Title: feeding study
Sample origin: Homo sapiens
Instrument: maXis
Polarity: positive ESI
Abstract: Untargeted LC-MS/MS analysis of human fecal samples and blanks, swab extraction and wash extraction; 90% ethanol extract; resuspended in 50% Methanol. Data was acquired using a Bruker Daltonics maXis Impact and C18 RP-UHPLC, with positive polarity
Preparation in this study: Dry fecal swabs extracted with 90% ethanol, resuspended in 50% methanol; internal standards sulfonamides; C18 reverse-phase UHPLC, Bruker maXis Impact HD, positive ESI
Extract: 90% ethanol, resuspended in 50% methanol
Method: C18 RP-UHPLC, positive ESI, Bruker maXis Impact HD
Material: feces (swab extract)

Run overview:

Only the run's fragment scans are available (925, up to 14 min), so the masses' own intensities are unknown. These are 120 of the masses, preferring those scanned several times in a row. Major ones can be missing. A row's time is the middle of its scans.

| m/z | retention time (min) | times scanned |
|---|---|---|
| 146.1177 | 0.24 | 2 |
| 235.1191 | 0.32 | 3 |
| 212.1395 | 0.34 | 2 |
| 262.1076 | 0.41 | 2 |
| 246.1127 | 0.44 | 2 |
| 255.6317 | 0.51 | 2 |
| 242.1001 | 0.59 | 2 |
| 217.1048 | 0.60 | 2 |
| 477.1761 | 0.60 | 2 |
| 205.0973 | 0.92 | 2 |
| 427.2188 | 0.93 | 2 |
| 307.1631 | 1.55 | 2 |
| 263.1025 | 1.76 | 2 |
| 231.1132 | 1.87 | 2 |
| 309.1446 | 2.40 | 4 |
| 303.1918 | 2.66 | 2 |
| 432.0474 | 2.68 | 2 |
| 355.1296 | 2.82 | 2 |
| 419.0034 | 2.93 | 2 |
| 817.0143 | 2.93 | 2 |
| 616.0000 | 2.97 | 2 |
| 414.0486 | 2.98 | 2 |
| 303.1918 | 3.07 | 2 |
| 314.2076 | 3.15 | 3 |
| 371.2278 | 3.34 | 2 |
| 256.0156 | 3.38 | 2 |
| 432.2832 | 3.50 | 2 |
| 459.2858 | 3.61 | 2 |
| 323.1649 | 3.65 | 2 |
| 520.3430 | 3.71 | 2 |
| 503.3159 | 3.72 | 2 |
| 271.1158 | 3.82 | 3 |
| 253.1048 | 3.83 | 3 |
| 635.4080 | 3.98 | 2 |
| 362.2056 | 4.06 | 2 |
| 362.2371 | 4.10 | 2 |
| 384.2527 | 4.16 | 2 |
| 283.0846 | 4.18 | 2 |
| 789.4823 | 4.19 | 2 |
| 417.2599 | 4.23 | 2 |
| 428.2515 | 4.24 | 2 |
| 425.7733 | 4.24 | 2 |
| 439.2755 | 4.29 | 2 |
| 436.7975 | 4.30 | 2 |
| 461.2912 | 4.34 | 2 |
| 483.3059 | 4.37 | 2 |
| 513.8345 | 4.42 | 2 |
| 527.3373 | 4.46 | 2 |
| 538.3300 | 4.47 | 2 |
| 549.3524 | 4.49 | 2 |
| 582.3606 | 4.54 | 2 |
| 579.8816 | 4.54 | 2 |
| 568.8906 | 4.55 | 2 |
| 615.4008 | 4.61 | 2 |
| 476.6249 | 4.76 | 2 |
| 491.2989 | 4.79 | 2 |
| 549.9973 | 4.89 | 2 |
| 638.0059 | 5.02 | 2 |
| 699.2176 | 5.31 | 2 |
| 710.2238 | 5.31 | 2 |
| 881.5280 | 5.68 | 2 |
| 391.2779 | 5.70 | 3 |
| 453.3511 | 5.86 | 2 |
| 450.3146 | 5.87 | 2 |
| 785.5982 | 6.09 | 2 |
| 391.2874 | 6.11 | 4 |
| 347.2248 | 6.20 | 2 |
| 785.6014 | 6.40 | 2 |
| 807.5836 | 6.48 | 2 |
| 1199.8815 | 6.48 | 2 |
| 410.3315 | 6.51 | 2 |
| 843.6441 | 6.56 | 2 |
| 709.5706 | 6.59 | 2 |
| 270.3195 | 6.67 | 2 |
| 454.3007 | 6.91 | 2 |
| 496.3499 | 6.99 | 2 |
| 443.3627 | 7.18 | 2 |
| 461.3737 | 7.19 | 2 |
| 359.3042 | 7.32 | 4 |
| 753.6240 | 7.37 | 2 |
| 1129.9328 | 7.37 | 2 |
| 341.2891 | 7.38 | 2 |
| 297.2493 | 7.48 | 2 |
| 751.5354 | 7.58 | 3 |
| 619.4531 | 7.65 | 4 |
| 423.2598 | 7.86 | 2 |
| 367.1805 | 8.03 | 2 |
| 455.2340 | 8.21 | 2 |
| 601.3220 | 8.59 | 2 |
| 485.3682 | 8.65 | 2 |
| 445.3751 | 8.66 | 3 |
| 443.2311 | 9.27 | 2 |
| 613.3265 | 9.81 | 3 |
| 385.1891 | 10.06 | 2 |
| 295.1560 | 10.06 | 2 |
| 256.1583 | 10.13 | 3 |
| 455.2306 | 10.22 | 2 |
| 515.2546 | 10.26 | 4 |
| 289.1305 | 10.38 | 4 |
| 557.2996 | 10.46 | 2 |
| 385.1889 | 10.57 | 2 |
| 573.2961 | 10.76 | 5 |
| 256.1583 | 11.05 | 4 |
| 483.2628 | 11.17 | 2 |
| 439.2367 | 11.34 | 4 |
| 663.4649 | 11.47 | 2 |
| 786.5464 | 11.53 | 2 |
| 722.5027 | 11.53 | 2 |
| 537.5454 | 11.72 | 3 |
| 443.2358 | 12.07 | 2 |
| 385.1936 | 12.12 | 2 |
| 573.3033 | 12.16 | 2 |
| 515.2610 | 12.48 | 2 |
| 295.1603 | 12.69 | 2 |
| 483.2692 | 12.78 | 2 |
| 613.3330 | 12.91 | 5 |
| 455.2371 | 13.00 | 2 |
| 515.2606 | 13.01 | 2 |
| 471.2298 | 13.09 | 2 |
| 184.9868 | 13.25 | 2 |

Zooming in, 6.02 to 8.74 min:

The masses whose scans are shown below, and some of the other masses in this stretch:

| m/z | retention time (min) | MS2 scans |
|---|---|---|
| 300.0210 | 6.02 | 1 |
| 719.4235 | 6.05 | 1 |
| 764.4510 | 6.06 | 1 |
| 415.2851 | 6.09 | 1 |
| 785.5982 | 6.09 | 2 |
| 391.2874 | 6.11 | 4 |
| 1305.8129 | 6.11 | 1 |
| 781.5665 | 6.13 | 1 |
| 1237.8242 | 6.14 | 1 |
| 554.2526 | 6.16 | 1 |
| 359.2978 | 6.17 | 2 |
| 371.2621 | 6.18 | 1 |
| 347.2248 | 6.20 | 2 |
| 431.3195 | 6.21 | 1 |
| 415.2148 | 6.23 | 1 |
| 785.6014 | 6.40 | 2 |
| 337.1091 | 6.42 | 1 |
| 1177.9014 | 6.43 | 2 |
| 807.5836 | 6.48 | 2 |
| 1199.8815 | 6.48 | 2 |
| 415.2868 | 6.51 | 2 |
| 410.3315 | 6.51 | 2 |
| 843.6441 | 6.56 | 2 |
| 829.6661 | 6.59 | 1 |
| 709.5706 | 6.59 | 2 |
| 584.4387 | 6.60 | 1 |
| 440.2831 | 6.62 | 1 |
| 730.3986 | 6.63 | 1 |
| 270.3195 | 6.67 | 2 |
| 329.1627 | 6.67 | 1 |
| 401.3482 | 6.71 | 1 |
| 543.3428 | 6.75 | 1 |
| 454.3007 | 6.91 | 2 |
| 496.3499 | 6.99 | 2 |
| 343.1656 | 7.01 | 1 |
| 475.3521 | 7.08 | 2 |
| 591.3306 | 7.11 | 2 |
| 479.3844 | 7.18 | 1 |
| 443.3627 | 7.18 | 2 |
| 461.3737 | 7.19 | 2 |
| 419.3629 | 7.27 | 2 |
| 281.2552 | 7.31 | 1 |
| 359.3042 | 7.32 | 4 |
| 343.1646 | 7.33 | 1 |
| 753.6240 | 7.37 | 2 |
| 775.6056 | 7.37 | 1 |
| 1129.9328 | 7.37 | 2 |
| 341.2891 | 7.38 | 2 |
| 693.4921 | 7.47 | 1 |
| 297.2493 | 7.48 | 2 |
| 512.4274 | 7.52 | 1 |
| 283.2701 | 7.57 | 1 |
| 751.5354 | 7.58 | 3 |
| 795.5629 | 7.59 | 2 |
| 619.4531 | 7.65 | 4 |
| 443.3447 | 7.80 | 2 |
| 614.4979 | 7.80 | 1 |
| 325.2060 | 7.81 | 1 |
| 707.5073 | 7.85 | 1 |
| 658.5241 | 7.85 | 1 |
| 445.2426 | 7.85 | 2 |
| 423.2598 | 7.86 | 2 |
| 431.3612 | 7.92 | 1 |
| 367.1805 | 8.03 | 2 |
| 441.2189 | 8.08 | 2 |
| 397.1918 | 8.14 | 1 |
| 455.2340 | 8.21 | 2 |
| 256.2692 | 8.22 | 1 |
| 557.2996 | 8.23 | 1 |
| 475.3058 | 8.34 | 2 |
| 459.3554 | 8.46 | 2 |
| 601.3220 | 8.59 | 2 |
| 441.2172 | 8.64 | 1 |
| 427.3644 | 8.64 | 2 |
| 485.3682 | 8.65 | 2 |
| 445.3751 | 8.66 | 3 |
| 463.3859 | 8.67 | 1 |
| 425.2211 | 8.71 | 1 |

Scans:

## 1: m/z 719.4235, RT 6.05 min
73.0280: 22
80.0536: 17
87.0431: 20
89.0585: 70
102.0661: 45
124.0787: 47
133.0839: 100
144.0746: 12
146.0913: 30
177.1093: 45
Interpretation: Low-mass fragments fit 87.0431 C4H7O2+, 73.0280 C3H5O2+.

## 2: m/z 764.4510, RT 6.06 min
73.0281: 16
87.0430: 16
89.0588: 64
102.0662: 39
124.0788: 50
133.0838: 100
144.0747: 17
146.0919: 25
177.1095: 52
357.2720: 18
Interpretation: Low-mass fragments fit 146.0919 C5H12N3O2+, 89.0588 C4H9O2+, 87.0430 C4H7O2+, 73.0281 C3H5O2+. Commonly read as 89.0588 (polyethylene glycol unit), though other structures fit.

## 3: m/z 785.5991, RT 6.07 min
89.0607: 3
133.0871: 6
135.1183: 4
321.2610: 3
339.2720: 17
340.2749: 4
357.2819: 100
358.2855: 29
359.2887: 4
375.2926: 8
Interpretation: The ion is C48H81O8+. Class: Steroids and steroid derivatives.
Peak formulas, by exact mass: 357.2819 C24H37O2+; 375.2926 C24H39O3+

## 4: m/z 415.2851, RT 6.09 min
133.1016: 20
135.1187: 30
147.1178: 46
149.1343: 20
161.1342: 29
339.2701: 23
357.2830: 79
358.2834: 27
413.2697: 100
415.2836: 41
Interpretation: The ion is C24H40NaO4+.

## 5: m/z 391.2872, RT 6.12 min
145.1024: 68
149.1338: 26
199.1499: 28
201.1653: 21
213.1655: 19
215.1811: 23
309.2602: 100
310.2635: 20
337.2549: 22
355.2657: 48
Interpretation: C24H38O4, seen as [M+H]+. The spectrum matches 12-Ketolithocholic acid, CC(CCC(=O)O)C1CCC2C3CCC4CC(O)CCC4(C)C3CC(=O)C12C (MSI level 2). Belongs to Steroids and steroid derivatives.
Peak formulas, by exact mass: 145.1024 C11H13+; 149.1338 C11H17+; 199.1499 C15H19+; 201.1653 C15H21+; 213.1655 C16H21+; 215.1811 C16H23+; 309.2602 C23H33+; 337.2549 C24H33O+ loss of 3 H2O; 355.2657 C24H35O2+ loss of 2 H2O

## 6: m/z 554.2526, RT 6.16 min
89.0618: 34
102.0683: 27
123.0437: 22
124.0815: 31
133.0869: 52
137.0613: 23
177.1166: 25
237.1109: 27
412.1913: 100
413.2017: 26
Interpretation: Low-mass fragments fit 133.0869 C6H13O3+. Commonly read as 133.0869 (polyethylene glycol unit), though other structures fit.

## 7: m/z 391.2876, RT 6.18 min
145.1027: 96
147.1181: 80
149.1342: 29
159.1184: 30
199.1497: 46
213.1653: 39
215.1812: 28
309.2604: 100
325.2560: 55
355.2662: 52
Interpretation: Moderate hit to 12-Ketolithocholic acid, CC(CCC(=O)O)C1CCC2C3CCC4CC(O)CCC4(C)C3CC(=O)C12C; C24H38O4 as [M+H]+. The formula is firmer than the structure. Compound class: Steroids and steroid derivatives.
Peak formulas, by exact mass: 145.1027 C11H13+; 147.1181 C11H15+; 159.1184 C12H15+; 199.1497 C15H19+; 213.1653 C16H21+; 215.1812 C16H23+; 309.2604 C23H33+; 355.2662 C24H35O2+ loss of 2 H2O

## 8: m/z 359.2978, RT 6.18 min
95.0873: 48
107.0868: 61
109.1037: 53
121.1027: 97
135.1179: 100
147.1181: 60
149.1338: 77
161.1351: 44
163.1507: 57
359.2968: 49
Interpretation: The ion is C24H39O2+. Class: Steroids and steroid derivatives.
Peak formulas, by exact mass: 107.0868 C8H11+; 121.1027 C9H13+; 135.1179 C10H15+; 147.1181 C11H15+; 149.1338 C11H17+; 359.2968 C24H39O2+ precursor

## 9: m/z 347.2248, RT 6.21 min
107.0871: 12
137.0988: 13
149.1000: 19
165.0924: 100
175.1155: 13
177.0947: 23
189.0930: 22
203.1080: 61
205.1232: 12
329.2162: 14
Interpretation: Tentative composition C21H31O4+. A better scan would help confirm this.
Peak formulas, by exact mass: 165.0924 C10H13O2+; 203.1080 C13H15O2+; 205.1232 C13H17O2+

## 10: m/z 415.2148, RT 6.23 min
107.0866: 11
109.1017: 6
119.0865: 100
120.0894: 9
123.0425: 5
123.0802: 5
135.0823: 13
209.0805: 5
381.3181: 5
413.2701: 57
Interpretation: Tentative composition C24H31O6+.
Peak formulas, by exact mass: 107.0866 C8H11+; 109.1017 C8H13+; 119.0865 C9H11+; 123.0802 C8H11O+; 209.0805 C11H13O4+

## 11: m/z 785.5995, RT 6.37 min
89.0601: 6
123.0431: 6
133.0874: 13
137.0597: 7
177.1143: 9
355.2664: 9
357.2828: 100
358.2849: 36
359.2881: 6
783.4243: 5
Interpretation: Tentative composition C48H81O8+. Some main peaks are unassigned, so the spectrum may be mixed.

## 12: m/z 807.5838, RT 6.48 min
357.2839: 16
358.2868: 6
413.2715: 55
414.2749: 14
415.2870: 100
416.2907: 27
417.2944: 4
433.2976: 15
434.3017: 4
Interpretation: The ion is C48H80NaO8+. Class: Steroids and steroid derivatives.
Peak formulas, by exact mass: 413.2715 C26H37O4+; 415.2870 C26H39O4+; 433.2976 C26H41O5+

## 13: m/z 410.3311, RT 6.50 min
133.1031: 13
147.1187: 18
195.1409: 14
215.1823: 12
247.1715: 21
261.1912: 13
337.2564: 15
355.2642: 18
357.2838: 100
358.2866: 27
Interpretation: Not annotated.

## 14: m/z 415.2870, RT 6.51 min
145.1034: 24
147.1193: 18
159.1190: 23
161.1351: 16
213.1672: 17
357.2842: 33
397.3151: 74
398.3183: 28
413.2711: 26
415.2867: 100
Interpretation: Unassigned.

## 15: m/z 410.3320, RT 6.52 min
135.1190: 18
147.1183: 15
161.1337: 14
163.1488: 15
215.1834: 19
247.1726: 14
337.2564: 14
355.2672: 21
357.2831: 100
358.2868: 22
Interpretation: Low-mass fragments fit 163.1488 C12H19+, 161.1337 C12H17+, 147.1183 C11H15+.

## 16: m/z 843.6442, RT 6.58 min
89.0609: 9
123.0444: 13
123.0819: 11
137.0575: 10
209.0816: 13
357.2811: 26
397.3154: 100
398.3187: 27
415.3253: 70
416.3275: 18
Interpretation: Low-mass fragments fit 123.0819 C8H11O+, 89.0609 C4H9O2+.

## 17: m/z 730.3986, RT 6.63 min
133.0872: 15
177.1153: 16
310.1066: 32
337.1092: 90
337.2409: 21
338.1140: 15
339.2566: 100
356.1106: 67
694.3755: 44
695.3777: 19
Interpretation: Mass differences fit 2 H2O to 694.3755.

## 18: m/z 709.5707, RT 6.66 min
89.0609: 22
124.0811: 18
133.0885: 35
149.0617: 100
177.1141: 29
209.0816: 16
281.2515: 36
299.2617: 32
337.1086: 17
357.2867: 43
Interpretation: Low-mass fragments fit 89.0609 C4H9O2+. Commonly read as 89.0609 (polyethylene glycol unit), though other structures fit.

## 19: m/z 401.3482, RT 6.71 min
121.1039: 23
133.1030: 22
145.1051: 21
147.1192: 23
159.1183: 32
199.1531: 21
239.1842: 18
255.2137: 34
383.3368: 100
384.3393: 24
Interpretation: Mass differences fit H2O to 383.3368. Low-mass fragments fit 159.1183 C12H15+.

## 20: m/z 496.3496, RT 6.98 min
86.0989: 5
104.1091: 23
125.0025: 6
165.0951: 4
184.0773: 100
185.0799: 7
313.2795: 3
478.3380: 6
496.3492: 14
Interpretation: Tentative composition C24H50NO9+. This spectrum alone may not be enough to confirm it.
Peak formulas, by exact mass: 184.0773 C12H10NO+; 478.3380 C24H48NO8+ loss of H2O; 496.3492 C24H50NO9+ precursor

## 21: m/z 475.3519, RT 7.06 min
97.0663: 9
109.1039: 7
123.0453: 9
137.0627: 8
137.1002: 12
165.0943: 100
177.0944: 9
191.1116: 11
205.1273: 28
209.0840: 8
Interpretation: Low-mass fragments fit 123.0453 C7H7O2+.

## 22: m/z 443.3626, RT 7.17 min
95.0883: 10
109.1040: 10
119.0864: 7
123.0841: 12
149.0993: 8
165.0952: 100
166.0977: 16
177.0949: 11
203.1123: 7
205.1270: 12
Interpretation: Tentative composition C28H47N2O2+. This ion alone may not settle the call. Some main peaks are unassigned, so the spectrum may be mixed.

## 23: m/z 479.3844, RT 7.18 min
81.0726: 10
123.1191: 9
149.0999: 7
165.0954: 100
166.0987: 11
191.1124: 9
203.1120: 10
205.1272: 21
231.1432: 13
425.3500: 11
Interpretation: Tentative composition C28H51N2O4+. This ion alone may not settle the call. Some main peaks are unassigned, so the spectrum may be mixed.

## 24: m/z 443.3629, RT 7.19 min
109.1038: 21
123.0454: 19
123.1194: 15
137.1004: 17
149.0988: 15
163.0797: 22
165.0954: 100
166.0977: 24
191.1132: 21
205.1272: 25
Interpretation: Tentative composition C28H47N2O2+. This ion alone may not settle the call. Some main peaks are unassigned, so the spectrum may be mixed.

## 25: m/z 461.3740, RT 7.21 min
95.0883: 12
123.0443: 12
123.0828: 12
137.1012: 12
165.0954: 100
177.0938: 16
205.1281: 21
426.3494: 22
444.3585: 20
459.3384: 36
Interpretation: Tentative composition C28H49N2O3+. Some main peaks are unassigned, so the spectrum may be mixed.

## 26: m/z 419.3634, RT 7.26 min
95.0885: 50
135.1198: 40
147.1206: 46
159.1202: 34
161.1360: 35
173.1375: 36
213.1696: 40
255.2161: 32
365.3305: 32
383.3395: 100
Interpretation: Tentative composition C26H47N2O2+. Some main peaks are unassigned, so the spectrum may be mixed.

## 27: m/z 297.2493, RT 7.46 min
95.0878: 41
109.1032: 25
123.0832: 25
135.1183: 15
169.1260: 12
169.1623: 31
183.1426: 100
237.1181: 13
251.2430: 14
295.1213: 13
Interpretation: Mass differences fit CH2O2 to 251.2430.

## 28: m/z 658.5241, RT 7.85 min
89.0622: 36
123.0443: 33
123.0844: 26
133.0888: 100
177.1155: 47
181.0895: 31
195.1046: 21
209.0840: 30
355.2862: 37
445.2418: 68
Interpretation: Tentative composition C37H72NO8+. This spectrum alone may not be enough to confirm it.
Peak formulas, by exact mass: 123.0443 C7H7O2+; 177.1155 C11H15NO+•; 181.0895 C13H11N+•; 195.1046 C14H13N+•; 209.0840 C14H11NO+•; 355.2862 C21H39O4+

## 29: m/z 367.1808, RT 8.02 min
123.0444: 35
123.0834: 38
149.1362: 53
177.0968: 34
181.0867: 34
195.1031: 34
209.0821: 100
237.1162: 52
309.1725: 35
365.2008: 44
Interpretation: Unassigned.

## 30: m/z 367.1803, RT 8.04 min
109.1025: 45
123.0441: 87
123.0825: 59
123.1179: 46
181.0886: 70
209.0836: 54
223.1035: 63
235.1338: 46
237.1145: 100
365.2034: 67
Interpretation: Low-mass fragments fit 123.1179 C9H15+, 109.1025 C8H13+.

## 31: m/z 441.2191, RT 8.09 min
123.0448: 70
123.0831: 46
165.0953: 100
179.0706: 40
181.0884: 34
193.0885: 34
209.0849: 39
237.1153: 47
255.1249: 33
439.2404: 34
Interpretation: Not annotated.

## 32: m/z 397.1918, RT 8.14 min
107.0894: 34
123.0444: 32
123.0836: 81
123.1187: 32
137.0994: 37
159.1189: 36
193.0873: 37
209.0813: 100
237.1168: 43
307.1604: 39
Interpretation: No annotation.

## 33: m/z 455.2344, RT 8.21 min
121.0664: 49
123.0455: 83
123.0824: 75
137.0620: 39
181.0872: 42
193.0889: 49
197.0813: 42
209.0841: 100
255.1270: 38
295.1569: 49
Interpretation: Low-mass fragments fit 123.0455 C7H7O2+.

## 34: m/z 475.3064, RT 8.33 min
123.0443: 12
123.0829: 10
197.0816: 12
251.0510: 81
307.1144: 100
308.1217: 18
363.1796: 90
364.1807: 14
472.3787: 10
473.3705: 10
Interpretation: Tentative composition C28H43O6+. This spectrum alone may not be enough to confirm it.

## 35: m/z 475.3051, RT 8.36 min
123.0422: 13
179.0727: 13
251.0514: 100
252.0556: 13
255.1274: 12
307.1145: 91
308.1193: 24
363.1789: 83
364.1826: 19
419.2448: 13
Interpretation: Tentative composition C28H43O6+. This spectrum alone may not be enough to confirm it.

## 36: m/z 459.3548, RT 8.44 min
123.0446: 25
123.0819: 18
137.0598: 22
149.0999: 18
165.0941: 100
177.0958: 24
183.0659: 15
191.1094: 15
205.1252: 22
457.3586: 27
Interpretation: Low-mass fragments fit 123.0819 C8H11O+.

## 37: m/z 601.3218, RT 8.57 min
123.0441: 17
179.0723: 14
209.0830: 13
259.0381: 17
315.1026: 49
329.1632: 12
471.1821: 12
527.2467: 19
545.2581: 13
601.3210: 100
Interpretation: Mass differences fit C4H8 to 545.2581.

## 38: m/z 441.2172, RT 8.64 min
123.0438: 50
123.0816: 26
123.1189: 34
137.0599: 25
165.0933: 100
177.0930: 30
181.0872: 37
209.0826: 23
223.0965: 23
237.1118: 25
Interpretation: Low-mass fragments fit 123.0816 C8H11O+.

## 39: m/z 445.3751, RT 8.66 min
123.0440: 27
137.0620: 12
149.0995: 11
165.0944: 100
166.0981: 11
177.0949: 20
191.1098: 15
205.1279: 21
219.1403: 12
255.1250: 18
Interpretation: Unknown.

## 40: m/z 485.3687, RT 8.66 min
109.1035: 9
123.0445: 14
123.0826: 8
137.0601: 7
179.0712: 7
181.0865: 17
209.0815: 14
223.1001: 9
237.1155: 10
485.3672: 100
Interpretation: Unassigned.

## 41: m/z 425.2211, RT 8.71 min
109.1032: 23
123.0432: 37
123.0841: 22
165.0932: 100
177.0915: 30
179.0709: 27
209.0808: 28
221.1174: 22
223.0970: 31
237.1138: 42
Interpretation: Unknown.

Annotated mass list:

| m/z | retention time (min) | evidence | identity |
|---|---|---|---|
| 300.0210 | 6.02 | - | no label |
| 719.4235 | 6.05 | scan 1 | no label |
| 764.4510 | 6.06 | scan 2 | no label |
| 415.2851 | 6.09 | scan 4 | probably C24H40NaO4+ |
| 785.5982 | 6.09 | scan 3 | C48H81O8+ |
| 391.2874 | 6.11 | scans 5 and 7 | putatively 12-Ketolithocholic acid, C24H38O4 [M+H]+ |
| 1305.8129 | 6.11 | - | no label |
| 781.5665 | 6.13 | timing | probably [2M+H]+ of the molecule that gives 391.2874 (putatively 12-Ketolithocholic acid) |
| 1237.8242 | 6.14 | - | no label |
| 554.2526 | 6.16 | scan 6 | no label |
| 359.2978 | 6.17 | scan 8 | C24H39O2+ |
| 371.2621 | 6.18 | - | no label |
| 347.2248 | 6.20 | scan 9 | tentatively C21H31O4+ |
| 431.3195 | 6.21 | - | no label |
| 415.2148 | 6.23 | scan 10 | tentatively C24H31O6+ |
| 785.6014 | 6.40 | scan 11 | tentatively C48H81O8+ (the spectrum may be mixed) |
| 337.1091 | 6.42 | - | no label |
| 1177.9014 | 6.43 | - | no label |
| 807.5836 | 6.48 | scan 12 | C48H80NaO8+ |
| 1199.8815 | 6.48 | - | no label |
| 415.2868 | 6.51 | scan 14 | no label |
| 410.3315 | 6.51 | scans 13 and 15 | no label |
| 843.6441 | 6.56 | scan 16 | no label |
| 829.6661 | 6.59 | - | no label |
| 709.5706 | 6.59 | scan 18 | no label |
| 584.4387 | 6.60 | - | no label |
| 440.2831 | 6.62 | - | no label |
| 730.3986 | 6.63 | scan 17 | no label |
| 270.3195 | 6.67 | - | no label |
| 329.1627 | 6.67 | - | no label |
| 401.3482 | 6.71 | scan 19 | no label |
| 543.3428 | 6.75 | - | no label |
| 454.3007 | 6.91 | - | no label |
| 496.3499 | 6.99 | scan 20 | tentatively C24H50NO9+ |
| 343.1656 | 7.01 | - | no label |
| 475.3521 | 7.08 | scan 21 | no label |
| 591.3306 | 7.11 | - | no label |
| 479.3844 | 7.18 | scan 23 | tentatively C28H51N2O4+ (the spectrum may be mixed) |
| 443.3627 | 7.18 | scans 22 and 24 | tentatively C28H47N2O2+ (the spectrum may be mixed) |
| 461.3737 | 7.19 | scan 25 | tentatively C28H49N2O3+ (the spectrum may be mixed) |
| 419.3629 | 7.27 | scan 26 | tentatively C26H47N2O2+ (the spectrum may be mixed) |
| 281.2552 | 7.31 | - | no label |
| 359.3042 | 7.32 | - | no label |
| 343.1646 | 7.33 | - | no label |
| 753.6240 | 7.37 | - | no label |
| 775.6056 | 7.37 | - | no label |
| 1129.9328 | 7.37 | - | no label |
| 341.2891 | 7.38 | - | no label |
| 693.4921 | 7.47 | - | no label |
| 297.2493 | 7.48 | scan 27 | no label |
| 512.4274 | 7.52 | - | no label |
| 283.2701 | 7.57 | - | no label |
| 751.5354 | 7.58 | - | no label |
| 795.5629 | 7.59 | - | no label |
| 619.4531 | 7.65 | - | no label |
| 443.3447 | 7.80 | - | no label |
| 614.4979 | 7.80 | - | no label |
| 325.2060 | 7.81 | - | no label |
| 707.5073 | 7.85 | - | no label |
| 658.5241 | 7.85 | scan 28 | tentatively C37H72NO8+ |
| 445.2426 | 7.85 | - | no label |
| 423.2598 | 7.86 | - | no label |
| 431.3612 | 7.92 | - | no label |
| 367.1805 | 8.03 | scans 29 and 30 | no label |
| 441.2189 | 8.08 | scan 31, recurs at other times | no label (perhaps background, or a peak's tail) |
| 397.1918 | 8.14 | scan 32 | no label |
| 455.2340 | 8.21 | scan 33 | no label |
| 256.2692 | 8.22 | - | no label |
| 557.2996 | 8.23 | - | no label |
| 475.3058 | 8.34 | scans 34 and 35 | tentatively C28H43O6+ |
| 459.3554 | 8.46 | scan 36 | no label |
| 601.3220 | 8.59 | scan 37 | no label |
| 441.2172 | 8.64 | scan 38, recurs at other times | no label (perhaps background, or a peak's tail) |
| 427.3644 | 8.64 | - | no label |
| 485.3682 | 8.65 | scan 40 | no label |
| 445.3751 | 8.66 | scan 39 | no label |
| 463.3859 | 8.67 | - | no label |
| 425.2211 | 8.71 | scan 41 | no label |

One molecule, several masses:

- At 6.11 min, 2 masses probably come from one molecule, putatively 12-Ketolithocholic acid (C24H38O4): 391.2874 [M+H]+ and 781.5665 [2M+H]+.